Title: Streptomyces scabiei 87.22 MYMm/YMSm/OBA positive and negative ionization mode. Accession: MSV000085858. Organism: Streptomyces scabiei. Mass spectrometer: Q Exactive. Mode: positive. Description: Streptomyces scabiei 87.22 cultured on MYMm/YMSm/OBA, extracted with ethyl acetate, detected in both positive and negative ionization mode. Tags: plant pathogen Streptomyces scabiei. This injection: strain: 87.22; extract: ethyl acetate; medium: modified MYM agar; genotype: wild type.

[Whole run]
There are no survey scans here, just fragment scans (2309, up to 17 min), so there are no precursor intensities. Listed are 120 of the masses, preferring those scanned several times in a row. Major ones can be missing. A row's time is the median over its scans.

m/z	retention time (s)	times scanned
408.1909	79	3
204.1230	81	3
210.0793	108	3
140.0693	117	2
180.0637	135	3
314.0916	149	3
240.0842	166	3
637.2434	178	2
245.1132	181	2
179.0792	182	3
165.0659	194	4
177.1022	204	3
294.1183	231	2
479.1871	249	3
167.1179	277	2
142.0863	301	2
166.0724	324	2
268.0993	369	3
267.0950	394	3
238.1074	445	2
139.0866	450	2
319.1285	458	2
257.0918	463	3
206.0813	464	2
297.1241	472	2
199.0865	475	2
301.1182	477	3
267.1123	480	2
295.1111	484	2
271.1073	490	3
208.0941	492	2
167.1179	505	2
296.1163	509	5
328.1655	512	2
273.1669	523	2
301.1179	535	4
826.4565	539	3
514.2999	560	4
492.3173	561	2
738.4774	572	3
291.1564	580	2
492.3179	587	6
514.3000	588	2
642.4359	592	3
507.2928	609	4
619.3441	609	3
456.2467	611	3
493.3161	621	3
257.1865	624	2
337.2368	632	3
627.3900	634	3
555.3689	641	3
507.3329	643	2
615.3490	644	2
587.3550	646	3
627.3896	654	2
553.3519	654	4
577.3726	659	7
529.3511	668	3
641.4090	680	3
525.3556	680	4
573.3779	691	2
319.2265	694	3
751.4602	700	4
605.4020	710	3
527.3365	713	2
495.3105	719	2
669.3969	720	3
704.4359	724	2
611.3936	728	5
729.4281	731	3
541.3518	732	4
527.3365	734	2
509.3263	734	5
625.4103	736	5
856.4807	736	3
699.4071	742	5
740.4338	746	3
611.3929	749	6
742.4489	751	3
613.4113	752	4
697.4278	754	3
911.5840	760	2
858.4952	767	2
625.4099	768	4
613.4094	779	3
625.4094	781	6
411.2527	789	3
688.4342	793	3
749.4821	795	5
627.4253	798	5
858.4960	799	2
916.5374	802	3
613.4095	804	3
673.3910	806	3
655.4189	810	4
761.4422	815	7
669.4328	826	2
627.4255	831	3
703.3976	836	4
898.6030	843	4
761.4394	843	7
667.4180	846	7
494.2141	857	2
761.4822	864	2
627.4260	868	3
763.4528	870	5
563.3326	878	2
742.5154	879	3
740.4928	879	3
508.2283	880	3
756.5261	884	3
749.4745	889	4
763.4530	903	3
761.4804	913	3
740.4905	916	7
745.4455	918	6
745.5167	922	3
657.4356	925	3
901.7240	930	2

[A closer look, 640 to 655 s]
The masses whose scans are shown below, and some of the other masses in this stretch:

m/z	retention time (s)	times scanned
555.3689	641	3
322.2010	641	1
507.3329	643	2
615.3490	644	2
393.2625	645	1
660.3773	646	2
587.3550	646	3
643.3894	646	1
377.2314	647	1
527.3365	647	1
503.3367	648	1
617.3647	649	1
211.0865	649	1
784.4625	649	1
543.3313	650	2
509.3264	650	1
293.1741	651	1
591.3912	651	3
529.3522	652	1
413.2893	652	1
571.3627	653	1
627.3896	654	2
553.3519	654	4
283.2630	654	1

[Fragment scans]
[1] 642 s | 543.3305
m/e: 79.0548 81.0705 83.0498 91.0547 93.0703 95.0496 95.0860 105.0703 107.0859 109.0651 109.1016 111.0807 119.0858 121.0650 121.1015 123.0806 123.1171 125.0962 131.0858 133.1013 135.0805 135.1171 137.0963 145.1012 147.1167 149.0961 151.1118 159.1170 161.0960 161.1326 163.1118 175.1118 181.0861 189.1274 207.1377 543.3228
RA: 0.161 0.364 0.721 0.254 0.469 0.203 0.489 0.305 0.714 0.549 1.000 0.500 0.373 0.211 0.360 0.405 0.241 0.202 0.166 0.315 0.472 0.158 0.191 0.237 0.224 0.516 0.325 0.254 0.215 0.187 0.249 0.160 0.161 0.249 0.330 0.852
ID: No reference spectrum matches. No confident formula. Low-mass fragments fit 163.1118 C11H15O+, 161.1326 C12H17+, 161.0960 C11H13O+, 159.1170 C12H15+, 151.1118 C10H15O+, 149.0961 C10H13O+, 147.1167 C11H15+, 145.1012 C11H13+, 137.0963 C9H13O+, 135.1171 C10H15+, 135.0805 C9H11O+, 133.1013 C10H13+, 131.0858 C10H11+, 125.0962 C8H13O+, 123.1171 C9H15+, 123.0806 C8H11O+, 121.1015 C9H13+, 121.0650 C8H9O+, 119.0858 C9H11+, 111.0807 C7H11O+, 109.1016 C8H13+, 109.0651 C7H9O+, 107.0859 C8H11+, 105.0703 C8H9+, 95.0860 C7H11+, 95.0496 C6H7O+, 93.0703 C7H9+, 91.0547 C7H7+, 81.0705 C6H9+, 79.0548 C6H7+.

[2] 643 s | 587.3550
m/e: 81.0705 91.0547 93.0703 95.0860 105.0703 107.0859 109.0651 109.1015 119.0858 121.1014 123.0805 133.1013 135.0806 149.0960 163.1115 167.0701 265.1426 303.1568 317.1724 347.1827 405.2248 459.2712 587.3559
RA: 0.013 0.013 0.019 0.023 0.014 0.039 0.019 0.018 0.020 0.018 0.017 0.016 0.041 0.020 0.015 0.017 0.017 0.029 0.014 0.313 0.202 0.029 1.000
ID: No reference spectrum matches. Formula candidates: C27H56O11P+, score 0.37; C32H52NaO8+, score 0.18. Low-mass fragments fit 149.0960 C10H13O+, 135.0806 C9H11O+, 123.0805 C8H11O+, 121.1014 C9H13+, 119.0858 C9H11+, 109.1015 C8H13+, 109.0651 C7H9O+, 107.0859 C8H11+, 95.0860 C7H11+, 93.0703 C7H9+.

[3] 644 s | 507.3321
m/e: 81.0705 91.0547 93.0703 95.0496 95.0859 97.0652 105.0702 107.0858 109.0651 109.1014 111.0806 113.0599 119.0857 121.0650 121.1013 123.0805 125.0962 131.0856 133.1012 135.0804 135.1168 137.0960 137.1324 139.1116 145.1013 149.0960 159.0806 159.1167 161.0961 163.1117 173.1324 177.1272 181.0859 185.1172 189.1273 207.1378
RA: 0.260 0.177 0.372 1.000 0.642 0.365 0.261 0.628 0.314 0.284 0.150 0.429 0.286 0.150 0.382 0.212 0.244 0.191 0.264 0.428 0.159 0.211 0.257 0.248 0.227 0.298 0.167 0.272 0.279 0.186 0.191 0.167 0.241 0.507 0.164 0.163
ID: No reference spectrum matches. Formula candidates: C29H47O7+, score 0.83. Top candidate: [M+H]+ of C29H46O7. Assuming C29H47O7+: fragments: 207.1378 C13H19O2+, 189.1273 C13H17O+, 185.1172 C10H17O3+, 181.0859 C10H13O3+, 177.1272 C12H17O+, 173.1324 C13H17+, 163.1117 C11H15O+, 161.0961 C11H13O+, 159.1167 C12H15+, 159.0806 C11H11O+, 149.0960 C10H13O+, 145.1013 C11H13+, 139.1116 C9H15O+, 137.1324 C10H17+, 137.0960 C9H13O+, 135.1168 C10H15+, 135.0804 C9H11O+, 133.1012 C10H13+, 131.0856 C10H11+, 125.0962 C8H13O+, 123.0805 C8H11O+, 121.1013 C9H13+, 121.0650 C8H9O+, 119.0857 C9H11+, 113.0599 C6H9O2+, 111.0806 C7H11O+, 109.1014 C8H13+, 109.0651 C7H9O+, 107.0858 C8H11+, 105.0702 C8H9+, 97.0652 C6H9O+, 95.0859 C7H11+, 95.0496 C6H7O+, 93.0703 C7H9+, 91.0547 C7H7+, 81.0705 C6H9+.

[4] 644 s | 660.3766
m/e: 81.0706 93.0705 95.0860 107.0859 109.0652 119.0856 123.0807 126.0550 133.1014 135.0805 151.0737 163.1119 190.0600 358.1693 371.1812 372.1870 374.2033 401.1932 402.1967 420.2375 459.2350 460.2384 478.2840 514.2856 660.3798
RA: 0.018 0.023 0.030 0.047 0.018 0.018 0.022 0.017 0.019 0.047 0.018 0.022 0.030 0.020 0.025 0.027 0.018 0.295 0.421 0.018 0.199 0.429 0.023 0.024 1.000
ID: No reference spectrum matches. No confident formula. Low-mass fragments fit 163.1119 C11H15O+, 135.0805 C9H11O+, 123.0807 C8H11O+, 107.0859 C8H11+, 95.0860 C7H11+, 93.0705 C7H9+.

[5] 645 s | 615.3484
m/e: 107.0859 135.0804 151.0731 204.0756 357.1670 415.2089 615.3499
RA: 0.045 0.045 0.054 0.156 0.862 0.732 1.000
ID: Likely formula C33H52O9 ([M+Na]+, ion C33H52NaO9+). Confidence 0.79.
Peak assignments:
  615.3499: C33H52NaO9+ precursor
  415.2089: C22H32NaO6+
  357.1670: C19H26NaO5+
  204.0756: C10H13NaO3+•
  151.0731: C7H12NaO2+
  135.0804: C9H11O+
  107.0859: C8H11+

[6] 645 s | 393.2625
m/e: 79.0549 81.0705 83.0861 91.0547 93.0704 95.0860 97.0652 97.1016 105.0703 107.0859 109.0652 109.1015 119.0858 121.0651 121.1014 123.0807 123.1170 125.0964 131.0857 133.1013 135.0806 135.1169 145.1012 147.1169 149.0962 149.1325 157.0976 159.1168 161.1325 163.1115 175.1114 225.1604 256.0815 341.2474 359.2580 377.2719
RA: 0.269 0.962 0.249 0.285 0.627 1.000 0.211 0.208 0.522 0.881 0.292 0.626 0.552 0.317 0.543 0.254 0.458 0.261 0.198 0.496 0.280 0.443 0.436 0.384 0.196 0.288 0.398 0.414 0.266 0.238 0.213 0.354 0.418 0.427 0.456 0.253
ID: Best ion formula, uncertain: C23H37O5+. Confidence 0.75.
Peak assignments:
  175.1114: C12H15O+
  163.1115: C11H15O+
  161.1325: C12H17+
  159.1168: C12H15+
  149.1325: C11H17+
  149.0962: C10H13O+
  147.1169: C11H15+
  145.1012: C11H13+
  135.1169: C10H15+
  135.0806: C9H11O+
  133.1013: C10H13+
  131.0857: C10H11+
  125.0964: C8H13O+
  123.1170: C9H15+
  123.0807: C8H11O+
  121.1014: C9H13+
  121.0651: C8H9O+
  119.0858: C9H11+
  109.1015: C8H13+
  109.0652: C7H9O+
  107.0859: C8H11+
  105.0703: C8H9+
  97.1016: C7H13+
  97.0652: C6H9O+
  95.0860: C7H11+
  93.0704: C7H9+
  91.0547: C7H7+
  83.0861: C6H11+
  81.0705: C6H9+
  79.0549: C6H7+

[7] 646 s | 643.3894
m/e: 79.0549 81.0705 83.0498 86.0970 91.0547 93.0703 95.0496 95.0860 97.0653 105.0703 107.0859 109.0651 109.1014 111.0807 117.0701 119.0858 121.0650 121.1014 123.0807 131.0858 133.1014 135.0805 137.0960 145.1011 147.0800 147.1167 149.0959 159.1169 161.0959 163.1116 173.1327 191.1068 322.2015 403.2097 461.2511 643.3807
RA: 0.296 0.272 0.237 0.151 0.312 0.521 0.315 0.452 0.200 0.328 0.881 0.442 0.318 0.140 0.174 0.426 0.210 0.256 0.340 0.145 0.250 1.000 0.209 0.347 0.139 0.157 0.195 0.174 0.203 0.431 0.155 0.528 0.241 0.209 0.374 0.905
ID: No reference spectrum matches. No confident formula. Low-mass fragments fit 173.1327 C13H17+, 163.1116 C11H15O+, 161.0959 C11H13O+, 159.1169 C12H15+, 149.0959 C10H13O+, 147.1167 C11H15+, 145.1011 C11H13+, 137.0960 C9H13O+, 135.0805 C9H11O+, 133.1014 C10H13+, 131.0858 C10H11+, 123.0807 C8H11O+, 121.1014 C9H13+, 121.0650 C8H9O+, 119.0858 C9H11+, 117.0701 C9H9+, 111.0807 C7H11O+, 109.1014 C8H13+, 109.0651 C7H9O+, 107.0859 C8H11+, 105.0703 C8H9+, 97.0653 C6H9O+, 95.0860 C7H11+, 95.0496 C6H7O+, 93.0703 C7H9+, 91.0547 C7H7+, 86.0970 C5H12N+.

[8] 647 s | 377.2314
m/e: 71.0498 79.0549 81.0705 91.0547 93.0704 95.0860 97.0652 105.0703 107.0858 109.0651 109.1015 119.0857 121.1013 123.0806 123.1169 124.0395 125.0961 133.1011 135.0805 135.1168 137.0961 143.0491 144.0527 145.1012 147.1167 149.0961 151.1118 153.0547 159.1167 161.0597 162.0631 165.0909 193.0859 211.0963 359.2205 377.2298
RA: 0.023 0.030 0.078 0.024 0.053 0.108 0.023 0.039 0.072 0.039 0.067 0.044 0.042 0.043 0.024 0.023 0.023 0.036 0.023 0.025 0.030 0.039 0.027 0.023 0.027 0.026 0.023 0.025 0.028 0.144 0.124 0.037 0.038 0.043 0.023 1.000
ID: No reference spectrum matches. No confident formula. Mass differences fit H2O to 359.2205. Low-mass fragments fit 159.1167 C12H15+, 153.0547 C8H9O3+, 151.1118 C10H15O+, 149.0961 C10H13O+, 147.1167 C11H15+, 145.1012 C11H13+, 137.0961 C9H13O+, 135.1168 C10H15+, 135.0805 C9H11O+, 133.1011 C10H13+, 125.0961 C8H13O+, 124.0395 C6H6NO2+, 123.1169 C9H15+, 123.0806 C8H11O+, 121.1013 C9H13+, 119.0857 C9H11+, 109.1015 C8H13+, 109.0651 C7H9O+, 107.0858 C8H11+, 105.0703 C8H9+, 97.0652 C6H9O+, 95.0860 C7H11+, 93.0704 C7H9+, 91.0547 C7H7+, 81.0705 C6H9+.

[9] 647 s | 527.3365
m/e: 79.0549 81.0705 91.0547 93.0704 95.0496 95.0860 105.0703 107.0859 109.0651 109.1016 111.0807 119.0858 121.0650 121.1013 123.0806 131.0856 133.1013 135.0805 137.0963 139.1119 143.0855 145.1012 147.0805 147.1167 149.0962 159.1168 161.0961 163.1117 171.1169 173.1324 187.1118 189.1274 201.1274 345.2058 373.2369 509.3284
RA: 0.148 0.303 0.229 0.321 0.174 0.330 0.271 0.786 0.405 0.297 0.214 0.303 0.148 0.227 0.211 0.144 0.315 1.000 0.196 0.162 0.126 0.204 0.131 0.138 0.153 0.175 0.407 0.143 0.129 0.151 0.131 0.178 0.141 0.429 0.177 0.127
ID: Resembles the [M+H-2H2O]+ spectrum of Cucurbitacin IIb (CC(C)(O)CCC(=O)C(C)(O)C1C(O)CC2(C)C3CC=C4C(CC(O)C(O)C4(C)C)C3(C)C(=O)CC12C, m/z 485.3262); the precursor differs by +C2H2O. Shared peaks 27, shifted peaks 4. Ion formula C32H47O6+. Treat the relationship as a lead only.
Peak assignments:
  201.1274: C14H17O+
  189.1274: C13H17O+
  187.1118: C13H15O+
  173.1324: C13H17+
  171.1169: C13H15+
  163.1117: C11H15O+
  161.0961: C11H13O+
  159.1168: C12H15+
  149.0962: C10H13O+
  147.1167: C11H15+
  147.0805: C10H11O+
  145.1012: C11H13+
  143.0855: C11H11+
  137.0963: C9H13O+
  135.0805: C9H11O+
  133.1013: C10H13+
  131.0856: C10H11+
  123.0806: C8H11O+
  121.1013: C9H13+
  121.0650: C8H9O+
  119.0858: C9H11+
  111.0807: C7H11O+
  109.1016: C8H13+
  109.0651: C7H9O+
  107.0859: C8H11+
  105.0703: C8H9+
  95.0860: C7H11+
  95.0496: C6H7O+
  93.0704: C7H9+
  91.0547: C7H7+
  81.0705: C6H9+
  79.0549: C6H7+

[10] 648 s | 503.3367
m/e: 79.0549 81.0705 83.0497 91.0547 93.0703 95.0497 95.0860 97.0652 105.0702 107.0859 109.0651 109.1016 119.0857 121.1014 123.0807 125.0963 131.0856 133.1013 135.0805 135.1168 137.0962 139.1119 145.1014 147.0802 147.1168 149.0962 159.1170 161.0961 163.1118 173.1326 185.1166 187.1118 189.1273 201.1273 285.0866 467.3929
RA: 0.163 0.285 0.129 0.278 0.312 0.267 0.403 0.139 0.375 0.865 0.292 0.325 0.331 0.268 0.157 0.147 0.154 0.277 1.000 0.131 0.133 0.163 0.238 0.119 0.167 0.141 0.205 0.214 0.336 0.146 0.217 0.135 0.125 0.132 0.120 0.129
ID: Composition C30H47O6+; not identified further. Confidence 0.99.
Peak assignments:
  201.1273: C14H17O+
  189.1273: C13H17O+
  187.1118: C13H15O+
  185.1166: C10H17O3+
  173.1326: C13H17+
  163.1118: C11H15O+
  161.0961: C11H13O+
  159.1170: C12H15+
  149.0962: C10H13O+
  147.1168: C11H15+
  147.0802: C10H11O+
  145.1014: C11H13+
  139.1119: C9H15O+
  137.0962: C9H13O+
  135.1168: C10H15+
  135.0805: C9H11O+
  133.1013: C10H13+
  131.0856: C10H11+
  125.0963: C8H13O+
  123.0807: C8H11O+
  121.1014: C9H13+
  119.0857: C9H11+
  109.1016: C8H13+
  109.0651: C7H9O+
  107.0859: C8H11+
  105.0702: C8H9+
  97.0652: C6H9O+
  95.0860: C7H11+
  95.0497: C6H7O+
  93.0703: C7H9+
  91.0547: C7H7+
  83.0497: C5H7O+
  81.0705: C6H9+
  79.0549: C6H7+

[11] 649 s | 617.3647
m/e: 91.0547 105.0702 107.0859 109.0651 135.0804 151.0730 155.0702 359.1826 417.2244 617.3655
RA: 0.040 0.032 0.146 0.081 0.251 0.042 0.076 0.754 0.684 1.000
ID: Best ion formula, uncertain: C33H54NaO9+. Confidence 0.59.
Peak assignments:
  617.3655: C33H54NaO9+ precursor
  417.2244: C22H34NaO6+
  359.1826: C19H28NaO5+
  155.0702: C8H11O3+
  151.0730: C7H12NaO2+
  135.0804: C9H11O+
  109.0651: C7H9O+
  107.0859: C8H11+
  105.0702: C8H9+
  91.0547: C7H7+

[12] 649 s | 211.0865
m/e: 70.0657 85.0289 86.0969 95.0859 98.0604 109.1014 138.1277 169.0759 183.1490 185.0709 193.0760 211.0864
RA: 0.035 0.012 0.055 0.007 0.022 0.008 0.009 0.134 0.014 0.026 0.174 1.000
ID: Likely 1-acetyl beta carboline, CC(=O)c1nccc2c1[nH]c1ccccc12 (C13H10N2O, [M+H]+). Confidence 0.72.
Peak assignments:
  211.0864: C13H11N2O+ precursor
  193.0760: C13H9N2+ (loss of H2O)
  185.0709: C11H9N2O+ (loss of C2H2)
  169.0759: C11H9N2+ (loss of C2H2O)
Chance of each structure for C13H10N2O [M+H]+:
  1-acetyl beta carboline, CC(=O)c1nccc2c1[nH]c1ccccc12: 0.72
  1-(9H-pyrido[3,4-b]indol-4-yl)ethanone, CC(=O)c1cncc2[nH]c3ccccc3c12: 0.05
  something else: 0.23

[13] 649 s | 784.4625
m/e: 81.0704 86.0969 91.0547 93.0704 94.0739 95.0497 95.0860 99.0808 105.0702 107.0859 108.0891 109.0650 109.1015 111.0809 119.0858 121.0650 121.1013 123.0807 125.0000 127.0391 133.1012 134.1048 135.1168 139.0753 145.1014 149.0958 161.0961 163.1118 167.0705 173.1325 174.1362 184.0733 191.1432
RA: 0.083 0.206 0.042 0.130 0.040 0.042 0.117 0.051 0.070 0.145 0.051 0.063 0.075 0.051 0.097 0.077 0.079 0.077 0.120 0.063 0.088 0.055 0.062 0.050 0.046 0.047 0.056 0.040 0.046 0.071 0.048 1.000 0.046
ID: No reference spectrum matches. No confident formula. Low-mass fragments fit 173.1325 C13H17+, 161.0961 C11H13O+, 135.1168 C10H15+, 133.1012 C10H13+, 127.0391 C6H7O3+, 123.0807 C8H11O+, 121.1013 C9H13+, 121.0650 C8H9O+, 119.0858 C9H11+, 111.0809 C7H11O+, 109.1015 C8H13+, 109.0650 C7H9O+, 107.0859 C8H11+, 105.0702 C8H9+, 99.0808 C6H11O+, 95.0860 C7H11+, 93.0704 C7H9+, 86.0969 C5H12N+, 81.0704 C6H9+.

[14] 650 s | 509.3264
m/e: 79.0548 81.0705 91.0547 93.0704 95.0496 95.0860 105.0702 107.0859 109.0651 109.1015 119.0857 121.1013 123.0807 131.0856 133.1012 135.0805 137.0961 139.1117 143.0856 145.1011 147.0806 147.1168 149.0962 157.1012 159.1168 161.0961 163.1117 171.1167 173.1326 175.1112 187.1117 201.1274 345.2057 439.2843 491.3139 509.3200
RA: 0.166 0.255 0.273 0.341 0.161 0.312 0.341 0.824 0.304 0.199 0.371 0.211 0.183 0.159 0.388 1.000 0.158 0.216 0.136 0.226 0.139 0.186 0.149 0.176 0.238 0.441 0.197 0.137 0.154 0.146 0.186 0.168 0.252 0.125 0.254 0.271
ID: Best ion formula, uncertain: C32H45O5+. Confidence 0.79.
Peak assignments:
  439.2843: C28H39O4+ (loss of C4H6O)
  345.2057: C21H29O4+
  201.1274: C14H17O+
  187.1117: C13H15O+
  175.1112: C12H15O+
  173.1326: C13H17+
  171.1167: C13H15+
  163.1117: C11H15O+
  161.0961: C11H13O+
  159.1168: C12H15+
  157.1012: C12H13+
  149.0962: C10H13O+
  147.1168: C11H15+
  147.0806: C10H11O+
  145.1011: C11H13+
  143.0856: C11H11+
  139.1117: C9H15O+
  137.0961: C9H13O+
  135.0805: C9H11O+
  133.1012: C10H13+
  131.0856: C10H11+
  123.0807: C8H11O+
  121.1013: C9H13+
  119.0857: C9H11+
  109.1015: C8H13+
  109.0651: C7H9O+
  107.0859: C8H11+
  105.0702: C8H9+
  95.0860: C7H11+
  95.0496: C6H7O+
  93.0704: C7H9+
  91.0547: C7H7+
  81.0705: C6H9+
  79.0548: C6H7+

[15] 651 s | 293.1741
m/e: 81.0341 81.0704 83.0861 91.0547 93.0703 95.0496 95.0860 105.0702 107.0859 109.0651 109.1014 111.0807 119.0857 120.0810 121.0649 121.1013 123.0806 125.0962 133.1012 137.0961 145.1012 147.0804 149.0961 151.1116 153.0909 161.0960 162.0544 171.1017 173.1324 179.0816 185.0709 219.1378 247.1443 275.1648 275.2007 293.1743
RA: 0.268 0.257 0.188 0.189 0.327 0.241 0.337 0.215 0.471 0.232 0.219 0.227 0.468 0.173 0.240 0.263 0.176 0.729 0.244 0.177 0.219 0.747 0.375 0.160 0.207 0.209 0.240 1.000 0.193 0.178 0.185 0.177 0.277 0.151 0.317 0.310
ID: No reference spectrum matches. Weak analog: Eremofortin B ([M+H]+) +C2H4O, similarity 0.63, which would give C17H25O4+. Formula candidates: C17H25O4+, score 0.87. Top candidate: [M+H]+ of C17H24O4. Assuming C17H25O4+: fragments: 275.1648 C17H23O3+, 219.1378 C14H19O2+, 173.1324 C13H17+, 171.1017 C9H15O3+, 161.0960 C11H13O+, 153.0909 C9H13O2+, 151.1116 C10H15O+, 149.0961 C10H13O+, 147.0804 C10H11O+, 145.1012 C11H13+, 137.0961 C9H13O+, 133.1012 C10H13+, 125.0962 C8H13O+, 123.0806 C8H11O+, 121.1013 C9H13+, 121.0649 C8H9O+, 119.0857 C9H11+, 111.0807 C7H11O+, 109.1014 C8H13+, 109.0651 C7H9O+, 107.0859 C8H11+, 105.0702 C8H9+, 95.0860 C7H11+, 95.0496 C6H7O+, 93.0703 C7H9+, 91.0547 C7H7+, 83.0861 C6H11+, 81.0704 C6H9+, 81.0341 C5H5O+. Mass differences fit H2O to 275.1648.

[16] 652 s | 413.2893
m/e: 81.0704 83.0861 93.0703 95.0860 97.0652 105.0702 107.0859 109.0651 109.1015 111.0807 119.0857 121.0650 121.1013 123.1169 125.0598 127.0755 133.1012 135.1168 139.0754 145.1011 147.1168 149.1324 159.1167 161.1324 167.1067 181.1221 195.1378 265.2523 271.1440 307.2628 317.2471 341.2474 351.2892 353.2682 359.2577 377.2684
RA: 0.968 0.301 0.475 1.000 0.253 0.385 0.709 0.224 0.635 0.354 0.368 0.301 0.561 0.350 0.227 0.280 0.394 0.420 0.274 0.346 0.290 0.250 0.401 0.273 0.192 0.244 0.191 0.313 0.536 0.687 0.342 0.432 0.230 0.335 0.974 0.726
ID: Likely formula C23H40O6 ([M+H]+, ion C23H41O6+). Confidence 0.82.
Peak assignments:
  377.2684: C23H37O4+ (loss of 2 H2O)
  359.2577: C23H35O3+ (loss of 3 H2O)
  353.2682: C21H37O4+ (loss of C2H4O2)
  351.2892: C22H39O3+ (loss of CH2O3)
  341.2474: C23H33O2+
  317.2471: C21H33O2+
  307.2628: C20H35O2+
  265.2523: C18H33O+
  195.1378: C12H19O2+
  181.1221: C11H17O2+
  167.1067: C10H15O2+
  161.1324: C12H17+
  159.1167: C12H15+
  149.1324: C11H17+
  147.1168: C11H15+
  145.1011: C11H13+
  139.0754: C8H11O2+
  135.1168: C10H15+
  133.1012: C10H13+
  127.0755: C7H11O2+
  125.0598: C7H9O2+
  123.1169: C9H15+
  121.1013: C9H13+
  121.0650: C8H9O+
  119.0857: C9H11+
  111.0807: C7H11O+
  109.1015: C8H13+
  109.0651: C7H9O+
  107.0859: C8H11+
  105.0702: C8H9+
  97.0652: C6H9O+
  95.0860: C7H11+
  93.0703: C7H9+
  83.0861: C6H11+
  81.0704: C6H9+

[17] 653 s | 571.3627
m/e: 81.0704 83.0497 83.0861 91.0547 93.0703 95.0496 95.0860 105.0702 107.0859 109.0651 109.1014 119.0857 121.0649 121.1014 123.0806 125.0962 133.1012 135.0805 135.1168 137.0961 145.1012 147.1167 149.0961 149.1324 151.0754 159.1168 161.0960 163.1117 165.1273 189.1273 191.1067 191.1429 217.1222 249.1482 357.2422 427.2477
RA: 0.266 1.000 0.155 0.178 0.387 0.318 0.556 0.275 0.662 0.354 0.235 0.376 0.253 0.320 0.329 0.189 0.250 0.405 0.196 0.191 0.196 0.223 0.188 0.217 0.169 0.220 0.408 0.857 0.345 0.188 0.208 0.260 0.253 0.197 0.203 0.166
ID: Likely formula C34H50O7 ([M+H]+, ion C34H51O7+). Confidence 0.99.
Peak assignments:
  427.2477: C26H35O5+
  357.2422: C23H33O3+
  249.1482: C15H21O3+
  217.1222: C14H17O2+
  191.1429: C13H19O+
  191.1067: C12H15O2+
  189.1273: C13H17O+
  165.1273: C11H17O+
  163.1117: C11H15O+
  161.0960: C11H13O+
  159.1168: C12H15+
  151.0754: C9H11O2+
  149.1324: C11H17+
  149.0961: C10H13O+
  147.1167: C11H15+
  145.1012: C11H13+
  137.0961: C9H13O+
  135.1168: C10H15+
  135.0805: C9H11O+
  133.1012: C10H13+
  125.0962: C8H13O+
  123.0806: C8H11O+
  121.1014: C9H13+
  121.0649: C8H9O+
  119.0857: C9H11+
  109.1014: C8H13+
  109.0651: C7H9O+
  107.0859: C8H11+
  105.0702: C8H9+
  95.0860: C7H11+
  95.0496: C6H7O+
  93.0703: C7H9+
  91.0547: C7H7+
  83.0861: C6H11+
  83.0497: C5H7O+
  81.0704: C6H9+
Chance of each structure for C34H50O7 [M+H]+:
  carbenoxolone, CC1(C(=O)O)CCC2(C)CCC3(C)C(=CC(=O)C4C5(C)CCC(OC(=O)CCC(=O)O)C(C)(C)C5CCC43C)C2C1: 0.15
  something else: 0.85

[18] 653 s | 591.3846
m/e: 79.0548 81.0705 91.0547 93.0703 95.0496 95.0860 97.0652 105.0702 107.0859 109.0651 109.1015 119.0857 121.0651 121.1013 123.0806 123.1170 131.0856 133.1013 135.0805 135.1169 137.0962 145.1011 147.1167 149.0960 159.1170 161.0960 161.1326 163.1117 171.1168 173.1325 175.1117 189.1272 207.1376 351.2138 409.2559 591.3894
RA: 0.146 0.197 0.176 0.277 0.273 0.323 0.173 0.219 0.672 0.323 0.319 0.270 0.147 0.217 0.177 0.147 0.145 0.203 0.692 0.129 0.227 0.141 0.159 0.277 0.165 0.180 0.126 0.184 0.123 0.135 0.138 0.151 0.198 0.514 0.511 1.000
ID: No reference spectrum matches. Formula candidates: C29H55N2O10+, score 0.44. Low-mass fragments fit 173.1325 C13H17+, 171.1168 C13H15+, 163.1117 C11H15O+, 161.1326 C12H17+, 161.0960 C11H13O+, 159.1170 C12H15+, 149.0960 C10H13O+, 147.1167 C11H15+, 145.1011 C11H13+, 137.0962 C9H13O+, 135.1169 C10H15+, 135.0805 C9H11O+, 133.1013 C10H13+, 131.0856 C10H11+, 123.1170 C9H15+, 123.0806 C8H11O+, 121.1013 C9H13+, 121.0651 C8H9O+, 119.0857 C9H11+, 109.1015 C8H13+, 109.0651 C7H9O+, 107.0859 C8H11+, 105.0702 C8H9+, 97.0652 C6H9O+, 95.0860 C7H11+, 95.0496 C6H7O+, 93.0703 C7H9+, 91.0547 C7H7+, 79.0548 C6H7+.

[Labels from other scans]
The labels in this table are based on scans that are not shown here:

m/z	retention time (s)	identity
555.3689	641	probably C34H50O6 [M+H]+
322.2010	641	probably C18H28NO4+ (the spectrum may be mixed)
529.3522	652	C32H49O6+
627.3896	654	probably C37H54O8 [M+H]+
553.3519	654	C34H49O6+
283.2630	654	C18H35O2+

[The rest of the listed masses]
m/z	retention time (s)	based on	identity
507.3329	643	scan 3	unknown
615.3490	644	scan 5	probably C33H52O9 [M+Na]+
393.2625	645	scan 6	tentatively C23H37O5+
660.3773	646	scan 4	unknown
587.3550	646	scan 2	unknown
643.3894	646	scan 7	unknown
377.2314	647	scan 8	unknown
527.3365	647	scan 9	C32H47O6+
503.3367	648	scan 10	C30H47O6+
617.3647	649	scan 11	tentatively C33H54NaO9+
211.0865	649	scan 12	likely 1-acetyl beta carboline, C13H10N2O [M+H]+
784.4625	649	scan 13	unknown
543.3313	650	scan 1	unknown
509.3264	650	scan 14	tentatively C32H45O5+
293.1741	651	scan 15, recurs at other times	unknown (perhaps background, or a peak's tail)
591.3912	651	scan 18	unknown
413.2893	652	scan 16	probably C23H40O6 [M+H]+
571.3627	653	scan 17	probably C34H50O7 [M+H]+